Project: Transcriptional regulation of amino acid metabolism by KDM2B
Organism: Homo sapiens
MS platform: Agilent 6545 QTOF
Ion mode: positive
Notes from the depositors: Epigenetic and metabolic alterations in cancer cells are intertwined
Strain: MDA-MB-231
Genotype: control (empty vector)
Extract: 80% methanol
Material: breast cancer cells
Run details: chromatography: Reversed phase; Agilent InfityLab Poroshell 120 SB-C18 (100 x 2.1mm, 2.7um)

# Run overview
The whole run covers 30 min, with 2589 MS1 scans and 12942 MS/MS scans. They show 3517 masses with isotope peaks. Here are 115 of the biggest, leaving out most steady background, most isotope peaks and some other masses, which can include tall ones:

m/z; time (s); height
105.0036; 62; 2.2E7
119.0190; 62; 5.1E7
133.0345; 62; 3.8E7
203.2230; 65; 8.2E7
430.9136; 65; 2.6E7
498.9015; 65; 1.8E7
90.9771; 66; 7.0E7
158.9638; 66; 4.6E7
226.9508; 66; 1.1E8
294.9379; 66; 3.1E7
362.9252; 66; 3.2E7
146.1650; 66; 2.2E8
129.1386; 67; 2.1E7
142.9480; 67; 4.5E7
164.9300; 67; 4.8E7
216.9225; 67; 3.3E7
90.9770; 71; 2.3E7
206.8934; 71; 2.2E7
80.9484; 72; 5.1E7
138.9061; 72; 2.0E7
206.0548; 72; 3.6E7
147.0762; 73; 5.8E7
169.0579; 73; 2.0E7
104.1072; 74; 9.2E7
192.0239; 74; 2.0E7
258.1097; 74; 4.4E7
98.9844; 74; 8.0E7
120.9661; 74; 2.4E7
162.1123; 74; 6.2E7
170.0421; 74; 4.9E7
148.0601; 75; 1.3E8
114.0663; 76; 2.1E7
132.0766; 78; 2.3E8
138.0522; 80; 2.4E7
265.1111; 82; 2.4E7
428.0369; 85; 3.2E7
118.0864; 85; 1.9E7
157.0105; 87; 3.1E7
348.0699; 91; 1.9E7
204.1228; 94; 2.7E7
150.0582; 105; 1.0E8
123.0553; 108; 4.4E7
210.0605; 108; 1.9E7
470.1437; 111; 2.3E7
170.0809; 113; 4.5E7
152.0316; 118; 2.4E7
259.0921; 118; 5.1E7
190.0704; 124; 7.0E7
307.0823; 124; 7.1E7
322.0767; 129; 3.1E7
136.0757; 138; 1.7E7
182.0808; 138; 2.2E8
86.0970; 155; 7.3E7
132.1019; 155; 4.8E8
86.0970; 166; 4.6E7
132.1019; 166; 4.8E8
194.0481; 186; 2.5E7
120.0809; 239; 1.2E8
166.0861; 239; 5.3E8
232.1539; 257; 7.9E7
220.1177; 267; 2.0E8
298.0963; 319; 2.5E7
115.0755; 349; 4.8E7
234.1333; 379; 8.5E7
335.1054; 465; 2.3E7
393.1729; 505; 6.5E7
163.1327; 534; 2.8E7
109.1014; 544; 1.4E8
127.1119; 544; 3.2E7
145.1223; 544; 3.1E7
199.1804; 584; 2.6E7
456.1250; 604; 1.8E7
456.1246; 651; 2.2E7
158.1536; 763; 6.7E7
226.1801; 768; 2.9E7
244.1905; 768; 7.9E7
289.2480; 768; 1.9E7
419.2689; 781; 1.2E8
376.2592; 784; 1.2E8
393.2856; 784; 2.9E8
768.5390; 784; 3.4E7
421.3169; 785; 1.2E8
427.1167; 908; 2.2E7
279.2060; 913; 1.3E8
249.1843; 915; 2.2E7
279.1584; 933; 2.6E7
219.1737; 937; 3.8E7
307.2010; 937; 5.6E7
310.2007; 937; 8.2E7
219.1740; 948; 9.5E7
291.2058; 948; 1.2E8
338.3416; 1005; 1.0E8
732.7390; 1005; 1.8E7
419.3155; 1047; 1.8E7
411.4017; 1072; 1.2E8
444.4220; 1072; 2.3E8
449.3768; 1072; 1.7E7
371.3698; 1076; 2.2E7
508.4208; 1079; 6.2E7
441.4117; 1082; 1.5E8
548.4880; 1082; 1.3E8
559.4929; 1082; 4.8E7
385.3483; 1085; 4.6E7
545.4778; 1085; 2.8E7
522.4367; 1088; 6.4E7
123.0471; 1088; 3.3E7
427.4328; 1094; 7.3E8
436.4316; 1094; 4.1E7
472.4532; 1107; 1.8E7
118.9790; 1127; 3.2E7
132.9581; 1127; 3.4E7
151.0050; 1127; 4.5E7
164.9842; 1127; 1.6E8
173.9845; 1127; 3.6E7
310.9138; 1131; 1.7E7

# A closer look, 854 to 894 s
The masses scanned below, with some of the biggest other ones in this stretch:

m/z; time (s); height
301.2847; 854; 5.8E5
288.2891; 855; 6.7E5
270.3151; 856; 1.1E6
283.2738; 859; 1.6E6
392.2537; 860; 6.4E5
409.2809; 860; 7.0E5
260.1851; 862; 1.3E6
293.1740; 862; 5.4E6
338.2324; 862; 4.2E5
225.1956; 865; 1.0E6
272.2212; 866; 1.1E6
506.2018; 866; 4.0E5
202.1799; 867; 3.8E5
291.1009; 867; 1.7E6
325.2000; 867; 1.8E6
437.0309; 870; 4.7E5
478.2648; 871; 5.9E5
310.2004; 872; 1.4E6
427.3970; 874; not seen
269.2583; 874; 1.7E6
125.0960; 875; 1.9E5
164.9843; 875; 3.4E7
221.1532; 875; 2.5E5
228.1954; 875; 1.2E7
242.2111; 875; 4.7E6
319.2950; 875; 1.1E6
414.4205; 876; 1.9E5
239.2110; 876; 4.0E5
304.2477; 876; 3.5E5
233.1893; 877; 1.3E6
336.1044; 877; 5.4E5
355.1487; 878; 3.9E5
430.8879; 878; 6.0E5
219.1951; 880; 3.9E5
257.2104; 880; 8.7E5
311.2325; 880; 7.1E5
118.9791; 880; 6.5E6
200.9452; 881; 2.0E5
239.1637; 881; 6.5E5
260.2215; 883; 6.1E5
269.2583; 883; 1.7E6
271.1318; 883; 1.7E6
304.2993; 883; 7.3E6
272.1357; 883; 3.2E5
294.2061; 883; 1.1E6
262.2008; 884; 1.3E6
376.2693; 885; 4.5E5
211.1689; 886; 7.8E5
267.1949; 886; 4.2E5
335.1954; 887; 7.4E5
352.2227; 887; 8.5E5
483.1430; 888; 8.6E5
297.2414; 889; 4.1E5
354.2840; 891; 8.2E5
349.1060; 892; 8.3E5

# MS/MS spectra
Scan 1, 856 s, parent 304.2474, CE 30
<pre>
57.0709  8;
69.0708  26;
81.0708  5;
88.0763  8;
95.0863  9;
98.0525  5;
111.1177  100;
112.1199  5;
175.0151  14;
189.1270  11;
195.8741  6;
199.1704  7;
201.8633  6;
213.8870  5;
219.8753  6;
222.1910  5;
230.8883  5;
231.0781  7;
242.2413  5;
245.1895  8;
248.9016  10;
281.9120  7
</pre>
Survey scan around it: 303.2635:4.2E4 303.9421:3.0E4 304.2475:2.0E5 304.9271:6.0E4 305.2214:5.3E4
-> [M+NH4]+ of C16H30O4; best candidate, uncertain: 2,2,4-Trimethyl-1,3-pentadienol diisobutyrate, CC(C)C(=O)OCC(C)(C)C(OC(=O)C(C)C)C(C)C.
Chance of each structure for C16H30O4 [M+NH4]+: 2,2,4-Trimethyl-1,3-pentadienol diisobutyrate, CC(C)C(=O)OCC(C)(C)C(OC(=O)C(C)C)C(C)C 58%; 2,4,4-trimethylpentane-1,3-diyl bis(2-methylpropanoate), CC(C)C(=O)OCC(C)C(OC(=O)C(C)C)C(C)(C)C 4%; something else 38%
Fragment ions: m/z 199.1704 C12H23O2+; m/z 111.1177 C8H15+; m/z 95.0863 C7H11+; m/z 81.0708 C6H9+; m/z 69.0708 C5H9+; m/z 57.0709 C4H9+

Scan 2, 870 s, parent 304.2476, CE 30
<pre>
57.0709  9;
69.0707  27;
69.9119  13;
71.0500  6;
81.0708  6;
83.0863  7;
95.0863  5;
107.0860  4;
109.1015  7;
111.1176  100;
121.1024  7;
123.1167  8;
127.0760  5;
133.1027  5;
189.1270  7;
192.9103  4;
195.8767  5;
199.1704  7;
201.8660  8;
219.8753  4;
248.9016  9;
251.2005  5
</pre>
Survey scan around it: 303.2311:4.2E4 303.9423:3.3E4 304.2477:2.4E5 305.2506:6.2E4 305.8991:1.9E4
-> [M+NH4]+ of C16H30O4; best candidate, uncertain: 2,2,4-Trimethyl-1,3-pentadienol diisobutyrate, CC(C)C(=O)OCC(C)(C)C(OC(=O)C(C)C)C(C)C. Class: Carboxylic acids and derivatives.
Chance of each structure for C16H30O4 [M+NH4]+: 2,2,4-Trimethyl-1,3-pentadienol diisobutyrate, CC(C)C(=O)OCC(C)(C)C(OC(=O)C(C)C)C(C)C 58%; something else 42%
Fragment ions: m/z 199.1704 C12H23O2+; m/z 133.1027 C10H13+; m/z 127.0760 C7H11O2+; m/z 123.1167 C9H15+; m/z 121.1024 C9H13+; m/z 111.1176 C8H15+; m/z 109.1015 C8H13+; m/z 107.0860 C8H11+; m/z 95.0863 C7H11+; m/z 83.0863 C6H11+; m/z 81.0708 C6H9+; m/z 71.0500 C4H7O+; m/z 69.0707 C5H9+; m/z 57.0709 C4H9+

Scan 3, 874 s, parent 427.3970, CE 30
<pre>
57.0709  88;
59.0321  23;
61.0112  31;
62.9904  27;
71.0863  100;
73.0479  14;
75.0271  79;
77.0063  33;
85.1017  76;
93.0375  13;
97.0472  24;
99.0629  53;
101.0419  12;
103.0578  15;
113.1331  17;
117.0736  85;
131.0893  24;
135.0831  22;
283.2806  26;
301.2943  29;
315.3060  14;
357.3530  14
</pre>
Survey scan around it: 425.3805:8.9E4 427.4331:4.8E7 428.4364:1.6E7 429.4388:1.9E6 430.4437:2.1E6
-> Low-mass fragments fit 113.1331 C8H17+, 85.1017 C6H13+, 71.0863 C5H11+.

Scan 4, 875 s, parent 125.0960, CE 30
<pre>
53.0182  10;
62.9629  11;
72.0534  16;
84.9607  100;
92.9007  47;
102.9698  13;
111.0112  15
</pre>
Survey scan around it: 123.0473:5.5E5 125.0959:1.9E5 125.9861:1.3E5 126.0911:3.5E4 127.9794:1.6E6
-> Best ion formula, uncertain: C8H13O+. Possibly formed in the source.

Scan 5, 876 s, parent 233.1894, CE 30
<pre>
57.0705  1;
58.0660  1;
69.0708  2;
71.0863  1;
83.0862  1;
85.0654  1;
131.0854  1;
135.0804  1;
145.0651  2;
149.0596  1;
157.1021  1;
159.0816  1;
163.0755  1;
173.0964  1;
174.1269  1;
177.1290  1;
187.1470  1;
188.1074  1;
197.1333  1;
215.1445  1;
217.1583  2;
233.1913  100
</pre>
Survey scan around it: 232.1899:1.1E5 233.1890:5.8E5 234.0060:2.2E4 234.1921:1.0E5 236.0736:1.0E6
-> Best ion formula, uncertain: C16H25O+.

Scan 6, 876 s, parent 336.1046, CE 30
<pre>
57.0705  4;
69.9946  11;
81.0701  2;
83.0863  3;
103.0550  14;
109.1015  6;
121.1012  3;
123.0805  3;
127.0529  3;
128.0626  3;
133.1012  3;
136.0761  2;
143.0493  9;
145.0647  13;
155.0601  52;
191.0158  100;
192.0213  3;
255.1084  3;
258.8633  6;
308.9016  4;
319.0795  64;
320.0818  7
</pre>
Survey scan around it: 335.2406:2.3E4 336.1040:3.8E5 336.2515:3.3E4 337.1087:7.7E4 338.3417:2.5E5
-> C20H18NO2S+; most likely C20H14O2S as [M+NH4]+. No structure assigned.

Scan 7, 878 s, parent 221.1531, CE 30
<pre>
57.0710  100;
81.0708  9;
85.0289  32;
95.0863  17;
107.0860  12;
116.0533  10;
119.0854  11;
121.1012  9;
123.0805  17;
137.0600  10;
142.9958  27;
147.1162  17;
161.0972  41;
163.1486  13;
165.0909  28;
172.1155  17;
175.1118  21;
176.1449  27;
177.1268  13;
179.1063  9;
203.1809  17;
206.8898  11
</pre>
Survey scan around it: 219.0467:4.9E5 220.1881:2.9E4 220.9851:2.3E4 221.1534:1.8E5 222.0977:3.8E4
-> Composition C14H21O2+; not identified further.
Fragment ions: m/z 175.1118 C12H15O+ (C2H6O lost); m/z 165.0909 C10H13O2+ (C4H8 lost); m/z 163.1486 C12H19+ (C2H2O2 lost); m/z 161.0972 C11H13O+ (C3H8O lost); m/z 137.0600 C8H9O2+ (C6H12 lost); m/z 123.0805 C8H11O+ (C6H10O lost); m/z 121.1012 C9H13+; m/z 119.0854 C9H11+; m/z 107.0860 C8H11+; m/z 95.0863 C7H11+; m/z 85.0289 C4H5O2+; m/z 81.0708 C6H9+; m/z 57.0710 C4H9+

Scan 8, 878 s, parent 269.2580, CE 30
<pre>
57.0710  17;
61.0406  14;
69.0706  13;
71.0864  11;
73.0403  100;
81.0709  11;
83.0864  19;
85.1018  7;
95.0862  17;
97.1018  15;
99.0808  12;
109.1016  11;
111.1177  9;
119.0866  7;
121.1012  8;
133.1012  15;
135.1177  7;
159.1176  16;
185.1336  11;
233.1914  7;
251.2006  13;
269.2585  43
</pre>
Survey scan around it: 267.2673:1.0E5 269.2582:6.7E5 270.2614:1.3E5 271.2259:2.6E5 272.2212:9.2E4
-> C16H33N2O+; most likely C16H32N2O as [M+H]+. No structure assigned.
Fragment ions: m/z 269.2585 C16H33N2O+ precursor; m/z 135.1177 C10H15+; m/z 133.1012 C10H13+; m/z 121.1012 C9H13+; m/z 119.0866 C9H11+; m/z 111.1177 C8H15+; m/z 109.1016 C8H13+; m/z 99.0808 C6H11O+; m/z 97.1018 C7H13+; m/z 95.0862 C7H11+; m/z 85.1018 C6H13+; m/z 83.0864 C6H11+; m/z 81.0709 C6H9+; m/z 73.0403 C2H5N2O+; m/z 71.0864 C5H11+; m/z 69.0706 C5H9+; m/z 57.0710 C4H9+

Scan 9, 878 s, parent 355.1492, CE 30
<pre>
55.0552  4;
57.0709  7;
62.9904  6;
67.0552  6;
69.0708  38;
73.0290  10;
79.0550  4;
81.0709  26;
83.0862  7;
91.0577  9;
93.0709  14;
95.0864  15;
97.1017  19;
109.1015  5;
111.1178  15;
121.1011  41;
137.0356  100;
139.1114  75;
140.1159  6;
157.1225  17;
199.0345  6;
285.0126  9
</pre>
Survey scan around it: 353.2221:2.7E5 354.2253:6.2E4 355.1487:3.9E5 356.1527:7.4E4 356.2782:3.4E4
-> Low-mass fragments fit 157.1225 C9H17O2+, 109.1015 C8H13+, 97.1017 C7H13+, 95.0864 C7H11+, 83.0862 C6H11+, 73.0290 C3H5O2+.

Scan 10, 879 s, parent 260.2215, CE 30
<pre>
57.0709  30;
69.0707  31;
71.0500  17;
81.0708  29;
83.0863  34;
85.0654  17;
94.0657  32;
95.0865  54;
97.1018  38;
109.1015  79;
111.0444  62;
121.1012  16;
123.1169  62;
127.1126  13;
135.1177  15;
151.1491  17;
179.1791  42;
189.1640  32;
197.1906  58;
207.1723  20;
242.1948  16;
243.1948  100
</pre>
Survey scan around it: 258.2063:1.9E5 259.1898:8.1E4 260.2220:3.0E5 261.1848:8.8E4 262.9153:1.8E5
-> Composition C14H30NO3+; not identified further.
Fragment ions: m/z 197.1906 C13H25O+ (CH5NO2 lost); m/z 189.1640 C14H21+; m/z 151.1491 C11H19+; m/z 135.1177 C10H15+; m/z 127.1126 C8H15O+; m/z 123.1169 C9H15+; m/z 121.1012 C9H13+; m/z 111.0444 C6H7O2+; m/z 109.1015 C8H13+; m/z 97.1018 C7H13+; m/z 95.0865 C7H11+; m/z 85.0654 C5H9O+; m/z 83.0863 C6H11+; m/z 81.0708 C6H9+; m/z 71.0500 C4H7O+; m/z 69.0707 C5H9+; m/z 57.0709 C4H9+

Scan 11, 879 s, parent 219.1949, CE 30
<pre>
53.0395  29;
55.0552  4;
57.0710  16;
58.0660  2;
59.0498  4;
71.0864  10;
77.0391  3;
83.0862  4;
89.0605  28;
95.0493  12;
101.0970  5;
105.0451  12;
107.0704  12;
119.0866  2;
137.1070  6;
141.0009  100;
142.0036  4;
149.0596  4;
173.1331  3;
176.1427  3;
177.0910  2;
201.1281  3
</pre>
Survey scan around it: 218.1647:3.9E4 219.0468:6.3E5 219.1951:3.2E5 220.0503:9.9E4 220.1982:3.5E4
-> Composition C12H27O3+; not identified further. The spectrum may be mixed.

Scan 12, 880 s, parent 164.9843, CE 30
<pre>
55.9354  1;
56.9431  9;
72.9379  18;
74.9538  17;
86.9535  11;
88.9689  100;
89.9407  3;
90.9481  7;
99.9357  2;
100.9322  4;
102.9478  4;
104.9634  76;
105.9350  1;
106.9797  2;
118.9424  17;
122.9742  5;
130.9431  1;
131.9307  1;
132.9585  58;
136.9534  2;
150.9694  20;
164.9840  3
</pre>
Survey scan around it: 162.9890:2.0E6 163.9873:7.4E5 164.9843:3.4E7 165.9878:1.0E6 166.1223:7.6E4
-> Likely inorganic or metal-containing ion.

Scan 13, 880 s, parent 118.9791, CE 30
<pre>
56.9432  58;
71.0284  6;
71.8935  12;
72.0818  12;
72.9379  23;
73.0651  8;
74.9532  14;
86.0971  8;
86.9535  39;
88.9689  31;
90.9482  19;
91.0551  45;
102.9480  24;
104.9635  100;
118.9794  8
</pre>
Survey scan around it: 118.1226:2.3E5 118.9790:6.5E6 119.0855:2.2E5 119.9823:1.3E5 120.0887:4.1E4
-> Likely inorganic or metal-containing ion.

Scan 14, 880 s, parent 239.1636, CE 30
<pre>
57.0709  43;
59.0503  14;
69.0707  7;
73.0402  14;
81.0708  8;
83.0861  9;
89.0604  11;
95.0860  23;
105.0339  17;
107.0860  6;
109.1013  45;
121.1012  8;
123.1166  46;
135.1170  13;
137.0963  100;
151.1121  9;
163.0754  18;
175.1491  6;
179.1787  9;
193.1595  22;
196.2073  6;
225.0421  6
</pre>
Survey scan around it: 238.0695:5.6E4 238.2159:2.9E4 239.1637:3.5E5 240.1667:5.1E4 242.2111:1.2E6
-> C14H23O3+; most likely C14H22O3 as [M+H]+. No structure assigned.
Fragment ions: m/z 193.1595 C13H21O+ (CH2O2 lost); m/z 175.1491 C13H19+ (CH2O2 + H2O lost); m/z 151.1121 C10H15O+ (C4H8O2 lost); m/z 137.0963 C9H13O+; m/z 135.1170 C10H15+; m/z 123.1166 C9H15+; m/z 121.1012 C9H13+; m/z 109.1013 C8H13+; m/z 107.0860 C8H11+; m/z 105.0339 C7H5O+; m/z 95.0860 C7H11+; m/z 83.0861 C6H11+; m/z 81.0708 C6H9+; m/z 69.0707 C5H9+; m/z 59.0503 C3H7O+; m/z 57.0709 C4H9+

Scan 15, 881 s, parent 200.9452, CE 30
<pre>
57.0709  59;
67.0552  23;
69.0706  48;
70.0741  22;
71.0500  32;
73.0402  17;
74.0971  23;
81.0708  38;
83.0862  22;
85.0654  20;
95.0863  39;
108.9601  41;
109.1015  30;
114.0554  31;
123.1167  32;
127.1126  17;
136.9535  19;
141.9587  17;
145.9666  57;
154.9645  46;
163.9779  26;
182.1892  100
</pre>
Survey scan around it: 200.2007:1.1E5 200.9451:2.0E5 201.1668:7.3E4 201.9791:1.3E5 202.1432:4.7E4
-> No annotation.

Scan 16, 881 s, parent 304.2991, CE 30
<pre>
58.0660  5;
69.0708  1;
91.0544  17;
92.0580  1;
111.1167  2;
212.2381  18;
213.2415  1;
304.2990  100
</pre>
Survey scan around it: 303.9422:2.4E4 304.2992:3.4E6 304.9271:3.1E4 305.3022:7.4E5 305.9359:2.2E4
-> Formula candidates: C21H38N+, score 0.89. Assuming C21H38N+: fragments: 212.2381 C14H30N+, 111.1167 C8H15+, 91.0544 C7H7+, 69.0708 C5H9+, 58.0660 C3H8N+.

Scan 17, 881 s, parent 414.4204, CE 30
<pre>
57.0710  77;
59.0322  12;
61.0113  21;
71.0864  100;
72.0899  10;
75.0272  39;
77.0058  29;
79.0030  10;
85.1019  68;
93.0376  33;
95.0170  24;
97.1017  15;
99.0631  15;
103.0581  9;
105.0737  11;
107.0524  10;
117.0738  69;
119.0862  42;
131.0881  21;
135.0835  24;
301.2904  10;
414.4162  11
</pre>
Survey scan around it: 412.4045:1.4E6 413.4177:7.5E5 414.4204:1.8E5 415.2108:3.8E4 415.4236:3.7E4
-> Low-mass fragments fit 119.0862 C9H11+, 97.1017 C7H13+, 85.1019 C6H13+.

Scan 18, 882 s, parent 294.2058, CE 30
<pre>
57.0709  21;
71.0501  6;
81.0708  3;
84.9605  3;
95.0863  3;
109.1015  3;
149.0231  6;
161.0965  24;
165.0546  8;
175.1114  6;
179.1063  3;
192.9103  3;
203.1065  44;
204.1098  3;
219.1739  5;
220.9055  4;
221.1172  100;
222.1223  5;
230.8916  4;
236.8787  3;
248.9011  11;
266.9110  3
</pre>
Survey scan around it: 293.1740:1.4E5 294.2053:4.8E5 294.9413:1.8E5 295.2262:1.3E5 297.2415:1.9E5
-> C17H28NO3+; most likely C17H24O3 as [M+NH4]+. No structure assigned. Class: Benzene and substituted derivatives. A better scan would help confirm this.
Fragment ions: m/z 221.1172 C13H17O3+ (C4H11N lost); m/z 165.0546 C9H9O3+; m/z 161.0965 C11H13O+; m/z 149.0231 C8H5O3+; m/z 71.0501 C4H7O+; m/z 57.0709 C4H9+

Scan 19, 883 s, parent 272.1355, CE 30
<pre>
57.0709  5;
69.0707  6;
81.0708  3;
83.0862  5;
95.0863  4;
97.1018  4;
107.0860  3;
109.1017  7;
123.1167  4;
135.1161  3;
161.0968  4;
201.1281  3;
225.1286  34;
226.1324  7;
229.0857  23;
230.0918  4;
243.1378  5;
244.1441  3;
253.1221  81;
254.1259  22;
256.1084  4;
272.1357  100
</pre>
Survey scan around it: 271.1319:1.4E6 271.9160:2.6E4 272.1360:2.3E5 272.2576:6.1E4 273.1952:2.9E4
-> Composition C17H19O3+; not identified further. The selected precursor is its M+1 isotope peak.

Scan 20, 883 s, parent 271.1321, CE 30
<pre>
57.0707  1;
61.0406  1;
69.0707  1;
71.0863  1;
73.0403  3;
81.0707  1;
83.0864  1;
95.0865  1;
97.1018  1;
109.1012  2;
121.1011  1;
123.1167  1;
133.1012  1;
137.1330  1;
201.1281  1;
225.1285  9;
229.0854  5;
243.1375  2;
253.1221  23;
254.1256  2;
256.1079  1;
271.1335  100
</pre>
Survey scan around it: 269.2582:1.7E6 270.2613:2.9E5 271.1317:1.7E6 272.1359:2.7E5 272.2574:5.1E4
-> C17H19O3+; most likely C17H18O3 as [M+H]+. No structure assigned.

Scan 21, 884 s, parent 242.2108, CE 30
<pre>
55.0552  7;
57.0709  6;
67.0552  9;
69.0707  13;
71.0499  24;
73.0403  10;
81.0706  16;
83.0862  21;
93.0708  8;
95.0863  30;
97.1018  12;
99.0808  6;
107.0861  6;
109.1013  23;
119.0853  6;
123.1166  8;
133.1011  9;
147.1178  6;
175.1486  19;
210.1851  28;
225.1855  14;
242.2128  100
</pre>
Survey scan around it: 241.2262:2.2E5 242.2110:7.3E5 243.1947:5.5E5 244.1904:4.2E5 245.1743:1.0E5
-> C14H28NO2+; most likely C14H27NO2 as [M+H]+. No structure assigned.
Chance of each structure for C14H27NO2 [M+H]+: methyl (Z)-13-aminotridec-8-enoate, COC(=O)CCCCCCC=CCCCCN 33%; something else 67%
Fragment ions: m/z 242.2128 C14H28NO2+ precursor; m/z 225.1855 C14H25O2+ (NH3 lost); m/z 175.1486 C13H19+; m/z 147.1178 C11H15+; m/z 133.1011 C10H13+; m/z 123.1166 C9H15+; m/z 119.0853 C9H11+; m/z 109.1013 C8H13+; m/z 107.0861 C8H11+; m/z 99.0808 C6H11O+; m/z 97.1018 C7H13+; m/z 95.0863 C7H11+; m/z 93.0708 C7H9+; m/z 83.0862 C6H11+; m/z 81.0706 C6H9+; m/z 71.0499 C4H7O+; m/z 69.0707 C5H9+; m/z 67.0552 C5H7+; m/z 57.0709 C4H9+; m/z 55.0552 C4H7+

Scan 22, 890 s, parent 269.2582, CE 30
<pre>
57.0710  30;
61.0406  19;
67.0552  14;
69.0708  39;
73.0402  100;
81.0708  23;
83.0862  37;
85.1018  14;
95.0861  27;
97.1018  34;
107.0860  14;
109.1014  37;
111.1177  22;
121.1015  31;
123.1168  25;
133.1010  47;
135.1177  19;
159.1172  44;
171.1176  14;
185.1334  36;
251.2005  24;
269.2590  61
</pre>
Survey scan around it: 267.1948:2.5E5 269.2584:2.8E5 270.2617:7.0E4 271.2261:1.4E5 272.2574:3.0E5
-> C16H33N2O+; most likely C16H32N2O as [M+H]+. No structure assigned.
Fragment ions: m/z 269.2590 C16H33N2O+ precursor; m/z 135.1177 C10H15+; m/z 133.1010 C10H13+; m/z 123.1168 C9H15+; m/z 121.1015 C9H13+; m/z 111.1177 C8H15+; m/z 109.1014 C8H13+; m/z 107.0860 C8H11+; m/z 97.1018 C7H13+; m/z 95.0861 C7H11+; m/z 85.1018 C6H13+; m/z 83.0862 C6H11+; m/z 81.0708 C6H9+; m/z 73.0402 C2H5N2O+; m/z 69.0708 C5H9+; m/z 67.0552 C5H7+; m/z 57.0710 C4H9+

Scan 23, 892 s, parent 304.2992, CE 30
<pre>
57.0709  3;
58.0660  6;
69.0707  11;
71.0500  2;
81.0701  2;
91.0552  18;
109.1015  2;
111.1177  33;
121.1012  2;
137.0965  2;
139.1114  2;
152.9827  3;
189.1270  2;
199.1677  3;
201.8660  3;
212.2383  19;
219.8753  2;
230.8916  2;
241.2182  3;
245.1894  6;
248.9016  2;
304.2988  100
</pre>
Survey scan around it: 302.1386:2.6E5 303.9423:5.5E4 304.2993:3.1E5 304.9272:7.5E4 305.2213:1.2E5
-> Low-mass fragments fit 111.1177 C8H15+, 109.1015 C8H13+, 81.0701 C6H9+, 71.0500 C4H7O+, 69.0707 C5H9+.

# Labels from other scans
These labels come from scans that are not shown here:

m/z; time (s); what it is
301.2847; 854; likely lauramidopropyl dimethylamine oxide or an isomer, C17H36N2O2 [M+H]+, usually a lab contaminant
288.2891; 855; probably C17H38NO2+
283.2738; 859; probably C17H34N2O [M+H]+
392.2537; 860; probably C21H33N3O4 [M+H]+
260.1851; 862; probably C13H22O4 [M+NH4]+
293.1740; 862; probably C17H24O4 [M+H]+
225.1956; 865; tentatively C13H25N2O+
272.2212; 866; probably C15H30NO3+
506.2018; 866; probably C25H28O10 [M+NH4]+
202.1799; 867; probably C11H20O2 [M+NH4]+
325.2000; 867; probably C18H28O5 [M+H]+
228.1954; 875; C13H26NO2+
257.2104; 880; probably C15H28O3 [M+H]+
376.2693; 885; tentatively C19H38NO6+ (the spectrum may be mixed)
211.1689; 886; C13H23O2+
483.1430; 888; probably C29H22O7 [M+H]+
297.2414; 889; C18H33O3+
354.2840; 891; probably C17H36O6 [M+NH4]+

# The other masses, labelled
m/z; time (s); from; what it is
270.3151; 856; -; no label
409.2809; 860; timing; probably [M+NH4]+ of the molecule that gives 392.2537 (C21H33N3O4)
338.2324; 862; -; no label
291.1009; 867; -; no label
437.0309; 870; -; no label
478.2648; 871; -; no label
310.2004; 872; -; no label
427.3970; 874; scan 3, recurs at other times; no label (perhaps background, or a peak's tail)
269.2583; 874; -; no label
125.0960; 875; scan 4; tentatively C8H13O+
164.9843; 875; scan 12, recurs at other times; probably an inorganic or metal-containing ion (perhaps background, or a peak's tail)
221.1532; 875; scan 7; C14H21O2+
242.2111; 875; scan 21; probably C14H27NO2 [M+H]+
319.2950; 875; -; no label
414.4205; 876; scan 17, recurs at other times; no label (perhaps background, or a peak's tail)
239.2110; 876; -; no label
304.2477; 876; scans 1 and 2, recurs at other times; tentatively 2,2,4-Trimethyl-1,3-pentadienol diisobutyrate, C16H30O4 [M+NH4]+, usually a lab contaminant (perhaps background, or a peak's tail)
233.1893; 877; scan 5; tentatively C16H25O+
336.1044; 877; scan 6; probably C20H14O2S [M+NH4]+
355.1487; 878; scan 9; no label
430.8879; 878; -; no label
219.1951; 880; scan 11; probably C12H27O3+ (the spectrum may be mixed)
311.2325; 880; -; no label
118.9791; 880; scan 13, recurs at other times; probably an inorganic or metal-containing ion (perhaps background, or a peak's tail)
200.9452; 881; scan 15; no label
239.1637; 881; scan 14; probably C14H22O3 [M+H]+
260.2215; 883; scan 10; C14H30NO3+
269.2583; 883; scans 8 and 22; probably C16H32N2O [M+H]+
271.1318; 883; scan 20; probably C17H18O3 [M+H]+
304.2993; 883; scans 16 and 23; no label
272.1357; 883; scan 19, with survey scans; probably an isotope peak of 271.1318
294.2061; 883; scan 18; probably C17H24O3 [M+NH4]+
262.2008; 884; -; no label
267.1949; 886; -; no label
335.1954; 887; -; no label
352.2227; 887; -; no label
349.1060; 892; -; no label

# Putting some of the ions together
- At 860 s, 2 masses probably come from one molecule, C21H33N3O4: 392.2537 [M+H]+ and 409.2809 [M+NH4]+.